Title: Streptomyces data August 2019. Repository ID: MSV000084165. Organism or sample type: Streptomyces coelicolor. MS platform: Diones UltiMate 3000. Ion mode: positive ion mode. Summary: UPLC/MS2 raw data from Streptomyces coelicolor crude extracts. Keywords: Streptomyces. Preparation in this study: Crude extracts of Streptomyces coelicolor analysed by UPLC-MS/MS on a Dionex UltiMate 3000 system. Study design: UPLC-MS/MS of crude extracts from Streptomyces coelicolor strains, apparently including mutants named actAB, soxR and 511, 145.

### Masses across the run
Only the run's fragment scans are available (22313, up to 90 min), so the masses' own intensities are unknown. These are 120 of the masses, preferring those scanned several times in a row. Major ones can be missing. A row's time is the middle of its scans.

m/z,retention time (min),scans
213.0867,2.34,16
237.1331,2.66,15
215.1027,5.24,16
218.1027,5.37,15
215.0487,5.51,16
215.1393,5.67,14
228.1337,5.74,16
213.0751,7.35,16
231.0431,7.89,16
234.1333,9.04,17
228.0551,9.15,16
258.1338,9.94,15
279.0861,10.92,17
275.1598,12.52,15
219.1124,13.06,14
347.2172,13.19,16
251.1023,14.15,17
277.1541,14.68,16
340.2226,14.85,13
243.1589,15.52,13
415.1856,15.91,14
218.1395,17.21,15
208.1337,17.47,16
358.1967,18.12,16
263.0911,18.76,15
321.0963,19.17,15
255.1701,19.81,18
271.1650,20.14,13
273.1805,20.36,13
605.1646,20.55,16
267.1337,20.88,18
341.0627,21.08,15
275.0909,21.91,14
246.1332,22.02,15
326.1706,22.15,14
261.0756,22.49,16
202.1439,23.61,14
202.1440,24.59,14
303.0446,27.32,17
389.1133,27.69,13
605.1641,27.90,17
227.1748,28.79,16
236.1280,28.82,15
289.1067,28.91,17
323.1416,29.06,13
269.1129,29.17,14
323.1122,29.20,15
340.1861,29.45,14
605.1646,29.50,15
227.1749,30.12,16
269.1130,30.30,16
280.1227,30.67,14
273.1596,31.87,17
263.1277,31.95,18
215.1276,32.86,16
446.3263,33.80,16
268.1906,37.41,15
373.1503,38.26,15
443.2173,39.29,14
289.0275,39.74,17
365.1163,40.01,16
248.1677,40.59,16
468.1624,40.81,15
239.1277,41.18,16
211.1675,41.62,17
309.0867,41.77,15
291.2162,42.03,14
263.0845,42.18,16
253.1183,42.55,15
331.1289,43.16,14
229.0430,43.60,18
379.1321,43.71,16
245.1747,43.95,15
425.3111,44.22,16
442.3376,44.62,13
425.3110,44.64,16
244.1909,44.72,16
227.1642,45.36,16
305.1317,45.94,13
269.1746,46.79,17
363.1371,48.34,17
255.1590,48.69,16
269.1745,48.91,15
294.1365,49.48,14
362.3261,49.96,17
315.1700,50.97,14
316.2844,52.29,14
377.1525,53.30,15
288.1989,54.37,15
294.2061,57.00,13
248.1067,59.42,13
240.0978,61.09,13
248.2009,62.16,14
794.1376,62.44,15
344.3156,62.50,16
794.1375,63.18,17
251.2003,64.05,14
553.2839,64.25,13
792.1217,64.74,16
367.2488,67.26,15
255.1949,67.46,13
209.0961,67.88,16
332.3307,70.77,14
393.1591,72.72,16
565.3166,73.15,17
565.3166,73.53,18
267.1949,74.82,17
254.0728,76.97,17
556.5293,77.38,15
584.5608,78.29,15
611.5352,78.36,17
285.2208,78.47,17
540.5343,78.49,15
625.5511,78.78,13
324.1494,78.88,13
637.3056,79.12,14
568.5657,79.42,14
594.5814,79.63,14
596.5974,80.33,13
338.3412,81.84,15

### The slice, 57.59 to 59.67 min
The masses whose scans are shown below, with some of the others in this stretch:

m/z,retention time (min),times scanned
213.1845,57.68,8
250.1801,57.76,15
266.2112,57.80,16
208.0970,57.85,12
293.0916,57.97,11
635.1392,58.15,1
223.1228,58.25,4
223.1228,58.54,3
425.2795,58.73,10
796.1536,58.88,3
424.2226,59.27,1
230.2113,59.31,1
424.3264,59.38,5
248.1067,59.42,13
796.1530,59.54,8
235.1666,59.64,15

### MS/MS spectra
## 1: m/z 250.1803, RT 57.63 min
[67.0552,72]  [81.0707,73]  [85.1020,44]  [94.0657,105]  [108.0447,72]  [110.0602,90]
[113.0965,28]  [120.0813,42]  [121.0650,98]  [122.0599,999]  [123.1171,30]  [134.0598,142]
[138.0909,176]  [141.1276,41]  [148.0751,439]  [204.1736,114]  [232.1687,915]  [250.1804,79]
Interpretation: C15H24NO2+; most likely C15H23NO2 as [M+H]+. No structure assigned. (p = 0.94).
Peak assignments:
  m/z 250.1804 C15H24NO2+ precursor
  m/z 232.1687 C15H22NO+ loss of H2O
  m/z 204.1736 C14H22N+ loss of CH2O2
  m/z 148.0751 C9H10NO+ loss of C6H14O
  m/z 141.1276 C9H17O+ loss of C6H7NO
  m/z 138.0909 C8H12NO+ loss of C7H12O
  m/z 134.0598 C8H8NO+ loss of C7H16O
  m/z 122.0599 C7H8NO+ loss of C8H16O
  m/z 121.0650 C8H9O+ loss of C7H15NO
  m/z 120.0813 C8H10N+ loss of C7H14O2
  m/z 110.0602 C6H8NO+ loss of C9H16O
  m/z 108.0447 C6H6NO+ loss of C9H18O
  m/z 94.0657 C6H8N+ loss of C9H16O2
  m/z 85.1020 C6H13+ loss of C9H11NO2

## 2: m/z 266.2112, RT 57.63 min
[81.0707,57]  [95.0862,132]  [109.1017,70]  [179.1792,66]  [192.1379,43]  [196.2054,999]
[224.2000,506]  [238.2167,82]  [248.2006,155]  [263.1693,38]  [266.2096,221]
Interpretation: The ion is C16H28NO2+. (p = 0.93).
Peak assignments:
  m/z 266.2096 C16H28NO2+ precursor
  m/z 248.2006 C16H26NO+ loss of H2O
  m/z 238.2167 C15H28NO+ loss of CO
  m/z 224.2000 C14H26NO+ loss of C2H2O
  m/z 196.2054 C13H26N+ loss of C3H2O2
  m/z 192.1379 C12H18NO+ loss of C4H10O
  m/z 179.1792 C13H23+ loss of C3H5NO2
  m/z 109.1017 C8H13+ loss of C8H15NO2
  m/z 95.0862 C7H11+ loss of C9H17NO2
  m/z 81.0707 C6H9+ loss of C10H19NO2

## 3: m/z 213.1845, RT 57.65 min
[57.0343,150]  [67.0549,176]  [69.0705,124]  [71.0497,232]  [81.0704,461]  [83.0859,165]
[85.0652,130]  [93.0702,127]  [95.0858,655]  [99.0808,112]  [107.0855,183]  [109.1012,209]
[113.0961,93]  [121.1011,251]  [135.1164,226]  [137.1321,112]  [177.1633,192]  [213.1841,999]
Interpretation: C13H25O2+; most likely C13H24O2 as [M+H]+. No structure assigned. (p = 0.92).
Peak assignments:
  m/z 213.1841 C13H25O2+ precursor
  m/z 177.1633 C13H21+ loss of 2 H2O
  m/z 137.1321 C10H17+ loss of C3H8O2
  m/z 135.1164 C10H15+
  m/z 113.0961 C7H13O+ loss of C6H12O
  m/z 109.1012 C8H13+ loss of C5H12O2
  m/z 107.0855 C8H11+
  m/z 99.0808 C6H11O+ loss of C7H14O
  m/z 95.0858 C7H11+ loss of C6H14O2
  m/z 93.0702 C7H9+
  m/z 85.0652 C5H9O+ loss of C8H16O
  m/z 83.0859 C6H11+ loss of C7H14O2
  m/z 81.0704 C6H9+ loss of C7H16O2
  m/z 71.0497 C4H7O+ loss of C9H18O
  m/z 69.0705 C5H9+ loss of C8H16O2
  m/z 67.0549 C5H7+ loss of C8H18O2
  m/z 57.0343 C3H5O+ loss of C10H20O

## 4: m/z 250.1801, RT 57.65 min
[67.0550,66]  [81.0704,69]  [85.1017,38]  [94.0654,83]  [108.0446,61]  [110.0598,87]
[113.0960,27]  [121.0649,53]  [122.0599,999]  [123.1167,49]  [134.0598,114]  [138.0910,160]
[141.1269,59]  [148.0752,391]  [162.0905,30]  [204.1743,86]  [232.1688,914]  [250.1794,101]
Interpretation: C15H24NO2+; most likely C15H23NO2 as [M+H]+. No structure assigned. (p = 0.94).
Peak assignments:
  m/z 250.1794 C15H24NO2+ precursor
  m/z 232.1688 C15H22NO+ loss of H2O
  m/z 204.1743 C14H22N+ loss of CH2O2
  m/z 148.0752 C9H10NO+ loss of C6H14O
  m/z 141.1269 C9H17O+ loss of C6H7NO
  m/z 138.0910 C8H12NO+ loss of C7H12O
  m/z 134.0598 C8H8NO+ loss of C7H16O
  m/z 123.1167 C9H15+ loss of C6H9NO2
  m/z 122.0599 C7H8NO+ loss of C8H16O
  m/z 121.0649 C8H9O+ loss of C7H15NO
  m/z 110.0598 C6H8NO+ loss of C9H16O
  m/z 108.0446 C6H6NO+ loss of C9H18O
  m/z 94.0654 C6H8N+ loss of C9H16O2
  m/z 81.0704 C6H9+ loss of C9H15NO2
  m/z 67.0550 C5H7+ loss of C10H17NO2

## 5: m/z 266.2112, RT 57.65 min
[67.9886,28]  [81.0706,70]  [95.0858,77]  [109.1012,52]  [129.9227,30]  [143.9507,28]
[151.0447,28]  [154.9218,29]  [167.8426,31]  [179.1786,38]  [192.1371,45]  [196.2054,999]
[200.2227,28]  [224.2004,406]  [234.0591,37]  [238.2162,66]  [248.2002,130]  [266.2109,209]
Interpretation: The ion is C16H28NO2+. (p = 0.93).
Peak assignments:
  m/z 266.2109 C16H28NO2+ precursor
  m/z 248.2002 C16H26NO+ loss of H2O
  m/z 238.2162 C15H28NO+ loss of CO
  m/z 224.2004 C14H26NO+ loss of C2H2O
  m/z 196.2054 C13H26N+ loss of C3H2O2
  m/z 192.1371 C12H18NO+ loss of C4H10O
  m/z 109.1012 C8H13+ loss of C8H15NO2
  m/z 95.0858 C7H11+ loss of C9H17NO2
  m/z 81.0706 C6H9+ loss of C10H19NO2

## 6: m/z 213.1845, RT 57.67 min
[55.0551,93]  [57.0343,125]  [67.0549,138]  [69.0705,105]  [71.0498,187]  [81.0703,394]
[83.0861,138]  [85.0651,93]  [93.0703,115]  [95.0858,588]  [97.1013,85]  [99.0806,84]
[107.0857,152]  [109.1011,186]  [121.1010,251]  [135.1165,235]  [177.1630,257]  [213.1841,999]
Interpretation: C13H25O2+; most likely C13H24O2 as [M+H]+. No structure assigned. (p = 0.92).
Peak assignments:
  m/z 213.1841 C13H25O2+ precursor
  m/z 177.1630 C13H21+ loss of 2 H2O
  m/z 135.1165 C10H15+
  m/z 109.1011 C8H13+ loss of C5H12O2
  m/z 107.0857 C8H11+
  m/z 99.0806 C6H11O+ loss of C7H14O
  m/z 97.1013 C7H13+ loss of C6H12O2
  m/z 95.0858 C7H11+ loss of C6H14O2
  m/z 93.0703 C7H9+
  m/z 85.0651 C5H9O+ loss of C8H16O
  m/z 83.0861 C6H11+ loss of C7H14O2
  m/z 81.0703 C6H9+ loss of C7H16O2
  m/z 71.0498 C4H7O+ loss of C9H18O
  m/z 69.0705 C5H9+ loss of C8H16O2
  m/z 67.0549 C5H7+ loss of C8H18O2
  m/z 57.0343 C3H5O+ loss of C10H20O
  m/z 55.0551 C4H7+ loss of C9H18O2

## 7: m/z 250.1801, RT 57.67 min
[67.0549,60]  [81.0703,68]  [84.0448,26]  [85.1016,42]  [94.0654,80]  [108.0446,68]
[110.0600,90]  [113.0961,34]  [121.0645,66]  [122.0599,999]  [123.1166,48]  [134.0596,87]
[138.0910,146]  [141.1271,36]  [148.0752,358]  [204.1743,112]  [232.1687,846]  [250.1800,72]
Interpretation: C15H24NO2+; most likely C15H23NO2 as [M+H]+. No structure assigned. (p = 0.94).
Peak assignments:
  m/z 250.1800 C15H24NO2+ precursor
  m/z 232.1687 C15H22NO+ loss of H2O
  m/z 204.1743 C14H22N+ loss of CH2O2
  m/z 148.0752 C9H10NO+ loss of C6H14O
  m/z 138.0910 C8H12NO+ loss of C7H12O
  m/z 134.0596 C8H8NO+ loss of C7H16O
  m/z 123.1166 C9H15+ loss of C6H9NO2
  m/z 122.0599 C7H8NO+ loss of C8H16O
  m/z 121.0645 C8H9O+ loss of C7H15NO
  m/z 110.0600 C6H8NO+ loss of C9H16O
  m/z 108.0446 C6H6NO+ loss of C9H18O
  m/z 94.0654 C6H8N+ loss of C9H16O2
  m/z 85.1016 C6H13+ loss of C9H11NO2
  m/z 81.0703 C6H9+ loss of C9H15NO2
  m/z 67.0549 C5H7+ loss of C10H17NO2

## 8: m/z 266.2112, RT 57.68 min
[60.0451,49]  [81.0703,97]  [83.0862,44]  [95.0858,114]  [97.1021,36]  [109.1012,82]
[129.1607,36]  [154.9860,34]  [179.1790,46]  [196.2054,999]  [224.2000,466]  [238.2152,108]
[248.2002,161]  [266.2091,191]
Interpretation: The ion is C16H28NO2+. (p = 0.93).
Peak assignments:
  m/z 266.2091 C16H28NO2+ precursor
  m/z 248.2002 C16H26NO+ loss of H2O
  m/z 238.2152 C15H28NO+ loss of CO
  m/z 224.2000 C14H26NO+ loss of C2H2O
  m/z 196.2054 C13H26N+ loss of C3H2O2
  m/z 179.1790 C13H23+ loss of C3H5NO2
  m/z 109.1012 C8H13+ loss of C8H15NO2
  m/z 95.0858 C7H11+ loss of C9H17NO2
  m/z 83.0862 C6H11+ loss of C10H17NO2
  m/z 81.0703 C6H9+ loss of C10H19NO2
  m/z 60.0451 C2H6NO+

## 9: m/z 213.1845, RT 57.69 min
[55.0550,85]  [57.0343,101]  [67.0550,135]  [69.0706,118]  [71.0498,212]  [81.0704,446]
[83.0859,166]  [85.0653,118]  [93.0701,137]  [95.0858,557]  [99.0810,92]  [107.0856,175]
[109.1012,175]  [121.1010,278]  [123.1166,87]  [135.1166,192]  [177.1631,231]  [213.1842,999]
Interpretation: C13H25O2+; most likely C13H24O2 as [M+H]+. No structure assigned. (p = 0.92).
Peak assignments:
  m/z 213.1842 C13H25O2+ precursor
  m/z 177.1631 C13H21+ loss of 2 H2O
  m/z 135.1166 C10H15+
  m/z 123.1166 C9H15+ loss of C4H10O2
  m/z 109.1012 C8H13+ loss of C5H12O2
  m/z 107.0856 C8H11+
  m/z 99.0810 C6H11O+ loss of C7H14O
  m/z 95.0858 C7H11+ loss of C6H14O2
  m/z 93.0701 C7H9+
  m/z 85.0653 C5H9O+ loss of C8H16O
  m/z 83.0859 C6H11+ loss of C7H14O2
  m/z 81.0704 C6H9+ loss of C7H16O2
  m/z 71.0498 C4H7O+ loss of C9H18O
  m/z 69.0706 C5H9+ loss of C8H16O2
  m/z 67.0550 C5H7+ loss of C8H18O2
  m/z 57.0343 C3H5O+ loss of C10H20O
  m/z 55.0550 C4H7+ loss of C9H18O2

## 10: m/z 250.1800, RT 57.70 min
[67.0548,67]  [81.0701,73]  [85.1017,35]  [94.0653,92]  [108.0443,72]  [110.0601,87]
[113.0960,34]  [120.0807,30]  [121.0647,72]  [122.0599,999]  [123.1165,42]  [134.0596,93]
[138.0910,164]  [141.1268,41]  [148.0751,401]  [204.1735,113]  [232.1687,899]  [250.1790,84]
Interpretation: C15H24NO2+; most likely C15H23NO2 as [M+H]+. No structure assigned. (p = 0.94).
Peak assignments:
  m/z 250.1790 C15H24NO2+ precursor
  m/z 232.1687 C15H22NO+ loss of H2O
  m/z 204.1735 C14H22N+ loss of CH2O2
  m/z 148.0751 C9H10NO+ loss of C6H14O
  m/z 141.1268 C9H17O+ loss of C6H7NO
  m/z 138.0910 C8H12NO+ loss of C7H12O
  m/z 134.0596 C8H8NO+ loss of C7H16O
  m/z 123.1165 C9H15+ loss of C6H9NO2
  m/z 122.0599 C7H8NO+ loss of C8H16O
  m/z 121.0647 C8H9O+ loss of C7H15NO
  m/z 110.0601 C6H8NO+ loss of C9H16O
  m/z 108.0443 C6H6NO+ loss of C9H18O
  m/z 94.0653 C6H8N+ loss of C9H16O2
  m/z 81.0701 C6H9+ loss of C9H15NO2
  m/z 67.0548 C5H7+ loss of C10H17NO2

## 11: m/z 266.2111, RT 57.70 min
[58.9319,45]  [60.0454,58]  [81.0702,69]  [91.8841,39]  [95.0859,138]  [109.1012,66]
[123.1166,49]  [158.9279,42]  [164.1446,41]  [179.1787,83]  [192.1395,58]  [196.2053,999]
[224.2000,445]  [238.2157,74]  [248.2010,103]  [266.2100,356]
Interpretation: The ion is C16H28NO2+. (p = 0.93).
Peak assignments:
  m/z 266.2100 C16H28NO2+ precursor
  m/z 248.2010 C16H26NO+ loss of H2O
  m/z 238.2157 C15H28NO+ loss of CO
  m/z 224.2000 C14H26NO+ loss of C2H2O
  m/z 196.2053 C13H26N+ loss of C3H2O2
  m/z 179.1787 C13H23+ loss of C3H5NO2
  m/z 123.1166 C9H15+ loss of C7H13NO2
  m/z 109.1012 C8H13+ loss of C8H15NO2
  m/z 95.0859 C7H11+ loss of C9H17NO2
  m/z 81.0702 C6H9+ loss of C10H19NO2

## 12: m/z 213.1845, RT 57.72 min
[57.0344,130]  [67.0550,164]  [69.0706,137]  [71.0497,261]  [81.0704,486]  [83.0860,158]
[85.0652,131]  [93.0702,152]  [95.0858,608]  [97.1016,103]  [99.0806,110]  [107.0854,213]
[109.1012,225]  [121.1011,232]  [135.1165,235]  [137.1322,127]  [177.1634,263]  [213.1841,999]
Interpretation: C13H25O2+; most likely C13H24O2 as [M+H]+. No structure assigned. (p = 0.92).
Peak assignments:
  m/z 213.1841 C13H25O2+ precursor
  m/z 177.1634 C13H21+ loss of 2 H2O
  m/z 137.1322 C10H17+ loss of C3H8O2
  m/z 135.1165 C10H15+
  m/z 109.1012 C8H13+ loss of C5H12O2
  m/z 107.0854 C8H11+
  m/z 99.0806 C6H11O+ loss of C7H14O
  m/z 97.1016 C7H13+ loss of C6H12O2
  m/z 95.0858 C7H11+ loss of C6H14O2
  m/z 93.0702 C7H9+
  m/z 85.0652 C5H9O+ loss of C8H16O
  m/z 83.0860 C6H11+ loss of C7H14O2
  m/z 81.0704 C6H9+ loss of C7H16O2
  m/z 71.0497 C4H7O+ loss of C9H18O
  m/z 69.0706 C5H9+ loss of C8H16O2
  m/z 67.0550 C5H7+ loss of C8H18O2
  m/z 57.0344 C3H5O+ loss of C10H20O

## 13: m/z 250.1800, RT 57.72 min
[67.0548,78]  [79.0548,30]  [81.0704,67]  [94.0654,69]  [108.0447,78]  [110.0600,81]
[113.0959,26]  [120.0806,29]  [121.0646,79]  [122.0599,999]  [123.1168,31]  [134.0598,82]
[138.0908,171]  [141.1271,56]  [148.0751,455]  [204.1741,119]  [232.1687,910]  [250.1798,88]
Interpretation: C15H24NO2+; most likely C15H23NO2 as [M+H]+. No structure assigned. (p = 0.94).
Peak assignments:
  m/z 250.1798 C15H24NO2+ precursor
  m/z 232.1687 C15H22NO+ loss of H2O
  m/z 204.1741 C14H22N+ loss of CH2O2
  m/z 148.0751 C9H10NO+ loss of C6H14O
  m/z 141.1271 C9H17O+ loss of C6H7NO
  m/z 138.0908 C8H12NO+ loss of C7H12O
  m/z 134.0598 C8H8NO+ loss of C7H16O
  m/z 122.0599 C7H8NO+ loss of C8H16O
  m/z 121.0646 C8H9O+ loss of C7H15NO
  m/z 110.0600 C6H8NO+ loss of C9H16O
  m/z 108.0447 C6H6NO+ loss of C9H18O
  m/z 94.0654 C6H8N+ loss of C9H16O2
  m/z 81.0704 C6H9+ loss of C9H15NO2
  m/z 67.0548 C5H7+ loss of C10H17NO2

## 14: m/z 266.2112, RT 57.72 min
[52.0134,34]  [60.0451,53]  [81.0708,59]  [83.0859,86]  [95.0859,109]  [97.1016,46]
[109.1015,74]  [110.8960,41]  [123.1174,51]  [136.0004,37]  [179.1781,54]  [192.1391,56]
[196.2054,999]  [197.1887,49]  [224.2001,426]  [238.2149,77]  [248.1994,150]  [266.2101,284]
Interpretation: The ion is C16H28NO2+. (p = 0.93).
Peak assignments:
  m/z 266.2101 C16H28NO2+ precursor
  m/z 248.1994 C16H26NO+ loss of H2O
  m/z 238.2149 C15H28NO+ loss of CO
  m/z 224.2001 C14H26NO+ loss of C2H2O
  m/z 197.1887 C13H25O+ loss of C3H3NO
  m/z 196.2054 C13H26N+ loss of C3H2O2
  m/z 192.1391 C12H18NO+ loss of C4H10O
  m/z 179.1781 C13H23+ loss of C3H5NO2
  m/z 123.1174 C9H15+ loss of C7H13NO2
  m/z 109.1015 C8H13+ loss of C8H15NO2
  m/z 97.1016 C7H13+ loss of C9H15NO2
  m/z 95.0859 C7H11+ loss of C9H17NO2
  m/z 83.0859 C6H11+ loss of C10H17NO2
  m/z 60.0451 C2H6NO+

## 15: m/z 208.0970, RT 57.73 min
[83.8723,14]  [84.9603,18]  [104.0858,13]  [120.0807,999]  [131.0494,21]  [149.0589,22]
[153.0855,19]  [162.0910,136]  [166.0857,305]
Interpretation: N-acetylphenylalanine, C11H13NO3, [M+H]+, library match (level 2). SMILES CC(=O)NC(Cc1ccccc1)C(=O)O.
Peak assignments:
  m/z 166.0857 C9H12NO2+ loss of C2H2O
  m/z 162.0910 C10H12NO+ loss of CH2O2
  m/z 149.0589 C9H9O2+ from *C(Cc1ccccc1)C(=O)O
  m/z 131.0494 C9H7O+ loss of C2H7NO2
  m/z 120.0807 C8H10N+ phenylalanine immonium

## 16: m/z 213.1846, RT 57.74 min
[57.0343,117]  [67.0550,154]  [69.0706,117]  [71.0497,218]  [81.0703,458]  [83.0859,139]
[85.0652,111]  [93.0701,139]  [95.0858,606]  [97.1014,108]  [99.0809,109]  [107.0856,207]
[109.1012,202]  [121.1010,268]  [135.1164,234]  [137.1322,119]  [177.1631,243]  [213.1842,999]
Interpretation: C13H25O2+; most likely C13H24O2 as [M+H]+. No structure assigned. (p = 0.92).
Peak assignments:
  m/z 213.1842 C13H25O2+ precursor
  m/z 177.1631 C13H21+ loss of 2 H2O
  m/z 137.1322 C10H17+ loss of C3H8O2
  m/z 135.1164 C10H15+
  m/z 109.1012 C8H13+ loss of C5H12O2
  m/z 107.0856 C8H11+
  m/z 99.0809 C6H11O+ loss of C7H14O
  m/z 97.1014 C7H13+ loss of C6H12O2
  m/z 95.0858 C7H11+ loss of C6H14O2
  m/z 93.0701 C7H9+
  m/z 85.0652 C5H9O+ loss of C8H16O
  m/z 83.0859 C6H11+ loss of C7H14O2
  m/z 81.0703 C6H9+ loss of C7H16O2
  m/z 71.0497 C4H7O+ loss of C9H18O
  m/z 69.0706 C5H9+ loss of C8H16O2
  m/z 67.0550 C5H7+ loss of C8H18O2
  m/z 57.0343 C3H5O+ loss of C10H20O

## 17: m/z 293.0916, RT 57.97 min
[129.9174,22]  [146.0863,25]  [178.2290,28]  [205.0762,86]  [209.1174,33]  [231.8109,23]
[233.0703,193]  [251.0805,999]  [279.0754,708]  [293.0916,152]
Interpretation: C17H13N2O3+; most likely C17H12N2O3 as [M+H]+. No structure assigned. (p = 0.99).
Peak assignments:
  m/z 293.0916 C17H13N2O3+ precursor
  m/z 279.0754 C16H11N2O3+ loss of CH2
  m/z 251.0805 C15H11N2O2+ loss of C2H2O
  m/z 233.0703 C15H9N2O+ loss of C2H4O2
  m/z 205.0762 C14H9N2+ loss of C3H4O3
Chance of each structure for C17H12N2O3 [M+H]+:
  methyl 1-(furan-3-yl)-9H-pyrido[3,4-b]indole-3-carboxylate, COC(=O)c1cc2c([nH]c3ccccc32)c(-c2ccoc2)n1, p=0.38
  methyl 1-(furan-2-yl)-9H-pyrido[3,4-b]indole-3-carboxylate, COC(=O)c1cc2c([nH]c3ccccc32)c(-c2ccco2)n1, p=0.21
  something else, p=0.41

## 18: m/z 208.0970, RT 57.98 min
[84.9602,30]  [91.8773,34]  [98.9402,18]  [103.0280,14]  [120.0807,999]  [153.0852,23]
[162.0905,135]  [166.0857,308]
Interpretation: [M+H]+ of C11H13NO3; best candidate, uncertain: N-acetylphenylalanine, CC(=O)NC(Cc1ccccc1)C(=O)O. (p = 0.61). Likely class: Carboxylic acids and derivatives.
Peak assignments:
  m/z 166.0857 C9H12NO2+ loss of C2H2O
  m/z 162.0905 C10H12NO+ loss of CH2O2
  m/z 120.0807 C8H10N+ loss of C3H4O3
Chance of each structure for C11H13NO3 [M+H]+:
  N-acetylphenylalanine, CC(=O)NC(Cc1ccccc1)C(=O)O, p=0.61
  something else, p=0.39

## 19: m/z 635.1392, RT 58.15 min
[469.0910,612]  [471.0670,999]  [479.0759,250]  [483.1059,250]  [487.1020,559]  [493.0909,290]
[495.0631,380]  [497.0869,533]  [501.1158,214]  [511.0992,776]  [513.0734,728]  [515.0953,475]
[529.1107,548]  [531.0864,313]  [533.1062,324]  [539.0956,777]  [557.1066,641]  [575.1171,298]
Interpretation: C32H27O14+; most likely C32H26O14 as [M+H]+. No structure assigned. (p = 0.98).
Peak assignments:
  m/z 575.1171 C30H23O12+ loss of C2H4O2
  m/z 557.1066 C30H21O11+ loss of C2H6O3
  m/z 539.0956 C30H19O10+
  m/z 533.1062 C28H21O11+ loss of C4H6O3
  m/z 529.1107 C29H21O10+ loss of C3H6O4
  m/z 515.0953 C28H19O10+ loss of C4H8O4
  m/z 511.0992 C29H19O9+ loss of C3H8O5
  m/z 501.1158 C28H21O9+ loss of C4H6O5
  m/z 497.0869 C28H17O9+ loss of C4H10O5
  m/z 493.0909 C29H17O8+
  m/z 487.1020 C27H19O9+ loss of C5H8O5
  m/z 483.1059 C28H19O8+ loss of C4H8O6
  m/z 471.0670 C26H15O9+ loss of C6H12O5
  m/z 469.0910 C27H17O8+ loss of C5H10O6
Chance of each structure for C32H26O14 [M+H]+:
  Actinorhodin, CC1OC(CC(=O)O)Cc2c(O)c3c(c(O)c21)C(=O)C(C1=CC(=O)c2c(O)c4c(c(O)c2C1=O)C(C)OC(CC(=O)O)C4)=CC3=O, p=0.26
  CC1OC(CC(=O)O)Cc2c1c(O)c1c(O)cc(-c3cc(=O)c4c(=O)c5c(c(=O)c=4c3=O)CC(CC(=O)O)OC5C)c(O)c1c2O, p=0.04
  something else, p=0.70

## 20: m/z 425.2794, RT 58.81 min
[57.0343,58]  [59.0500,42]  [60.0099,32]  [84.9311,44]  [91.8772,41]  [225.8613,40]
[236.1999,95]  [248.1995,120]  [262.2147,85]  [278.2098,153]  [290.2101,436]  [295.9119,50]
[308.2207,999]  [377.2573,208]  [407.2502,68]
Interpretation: C26H37N2O3+; most likely C26H36N2O3 as [M+H]+. No structure assigned. (p = 0.89).
Peak assignments:
  m/z 377.2573 C25H33N2O+ loss of CH4O2
  m/z 308.2207 C18H30NO3+ loss of C8H7N
  m/z 290.2101 C18H28NO2+ loss of C8H9NO
  m/z 278.2098 C17H28NO2+ loss of C9H9NO
  m/z 262.2147 C17H28NO+ loss of C9H9NO2
  m/z 248.1995 C16H26NO+ loss of C10H11NO2
  m/z 236.1999 C15H26NO+ loss of C11H11NO2
  m/z 59.0500 C3H7O+
  m/z 57.0343 C3H5O+

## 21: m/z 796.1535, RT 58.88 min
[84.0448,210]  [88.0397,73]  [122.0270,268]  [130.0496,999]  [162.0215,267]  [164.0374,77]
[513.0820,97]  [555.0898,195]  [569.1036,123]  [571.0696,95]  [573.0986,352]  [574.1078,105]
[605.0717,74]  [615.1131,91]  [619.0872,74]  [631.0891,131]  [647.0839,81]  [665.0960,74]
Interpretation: C37H34NO17S+; most likely C37H33NO17S as [M+H]+. No structure assigned. (p = 0.80).
Peak assignments:
  m/z 665.0960 C32H25O14S+ loss of C5H9NO3
  m/z 164.0374 C5H10NO3S+
  m/z 162.0215 C5H8NO3S+
  m/z 130.0496 C5H8NO3+
  m/z 122.0270 C3H8NO2S+
  m/z 88.0397 C3H6NO2+
  m/z 84.0448 C4H6NO+

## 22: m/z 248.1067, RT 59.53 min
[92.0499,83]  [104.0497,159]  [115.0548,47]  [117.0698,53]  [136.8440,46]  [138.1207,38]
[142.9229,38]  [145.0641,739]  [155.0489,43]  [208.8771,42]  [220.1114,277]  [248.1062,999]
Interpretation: [M+H]+ of C17H13NO; best candidate, uncertain: 1-(anilinomethylidene)-2-naphthalenone, O=C1C=Cc2ccccc2C1=CNc1ccccc1. (p = 0.50).
Peak assignments:
  m/z 248.1062 C17H14NO+ precursor
  m/z 220.1114 C16H14N+ loss of CO
  m/z 155.0489 C11H7O+ loss of C6H7N
  m/z 145.0641 C10H9O+ loss of C7H5N
  m/z 117.0698 C9H9+ loss of C8H5NO
  m/z 115.0548 C9H7+ loss of C8H7NO
  m/z 104.0497 C7H6N+ loss of C10H8O
  m/z 92.0499 C6H6N+ loss of C11H8O
Chance of each structure for C17H13NO [M+H]+:
  1-(anilinomethylidene)-2-naphthalenone, O=C1C=Cc2ccccc2C1=CNc1ccccc1, p=0.50
  something else, p=0.50

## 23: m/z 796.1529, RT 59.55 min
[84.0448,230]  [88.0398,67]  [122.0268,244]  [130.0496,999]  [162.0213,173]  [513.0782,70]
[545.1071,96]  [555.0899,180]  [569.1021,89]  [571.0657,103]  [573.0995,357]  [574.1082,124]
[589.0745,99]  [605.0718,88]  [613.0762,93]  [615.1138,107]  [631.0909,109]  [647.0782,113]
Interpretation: C37H34NO17S+; most likely C37H33NO17S as [M+H]+. No structure assigned. (p = 0.80).
Peak assignments:
  m/z 647.0782 C35H19O13+
  m/z 589.0745 C30H21O11S+
  m/z 571.0657 C30H19O10S+
  m/z 569.1021 C35H21O6S+
  m/z 513.0782 C28H17O10+
  m/z 162.0213 C5H8NO3S+
  m/z 130.0496 C5H8NO3+
  m/z 122.0268 C3H8NO2S+
  m/z 88.0398 C3H6NO2+
  m/z 84.0448 C4H6NO+

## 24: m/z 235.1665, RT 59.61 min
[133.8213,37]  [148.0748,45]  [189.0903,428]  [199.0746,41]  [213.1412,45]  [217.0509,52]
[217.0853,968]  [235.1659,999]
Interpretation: The ion is C13H24NaO2+. This ion alone may not settle the call. Some main peaks are unassigned, so the spectrum may be mixed.

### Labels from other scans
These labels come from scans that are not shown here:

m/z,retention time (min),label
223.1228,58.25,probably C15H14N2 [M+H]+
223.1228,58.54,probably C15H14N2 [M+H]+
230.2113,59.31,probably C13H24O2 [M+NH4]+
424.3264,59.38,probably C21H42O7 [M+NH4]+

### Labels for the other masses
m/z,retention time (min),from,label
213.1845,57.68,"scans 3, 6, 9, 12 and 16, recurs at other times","probably C13H24O2 [M+H]+ (perhaps background, or a peak's tail)"
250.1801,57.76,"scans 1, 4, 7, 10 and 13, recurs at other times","probably C15H23NO2 [M+H]+ (perhaps background, or a peak's tail)"
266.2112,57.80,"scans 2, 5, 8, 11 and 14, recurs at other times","C16H28NO2+ (perhaps background, or a peak's tail)"
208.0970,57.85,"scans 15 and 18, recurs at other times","putatively N-acetylphenylalanine, C11H13NO3 [M+H]+ (perhaps background, or a peak's tail)"
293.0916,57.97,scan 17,probably C17H12N2O3 [M+H]+
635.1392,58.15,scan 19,probably C32H26O14 [M+H]+
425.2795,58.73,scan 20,probably C26H36N2O3 [M+H]+
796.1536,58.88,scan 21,probably C37H33NO17S [M+H]+
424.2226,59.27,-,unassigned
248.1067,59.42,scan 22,"tentatively 1-(anilinomethylidene)-2-naphthalenone, C17H13NO [M+H]+"
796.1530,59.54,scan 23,probably C37H33NO17S [M+H]+
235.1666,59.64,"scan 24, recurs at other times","probably C13H24NaO2+ (the spectrum may be mixed) (perhaps background, or a peak's tail)"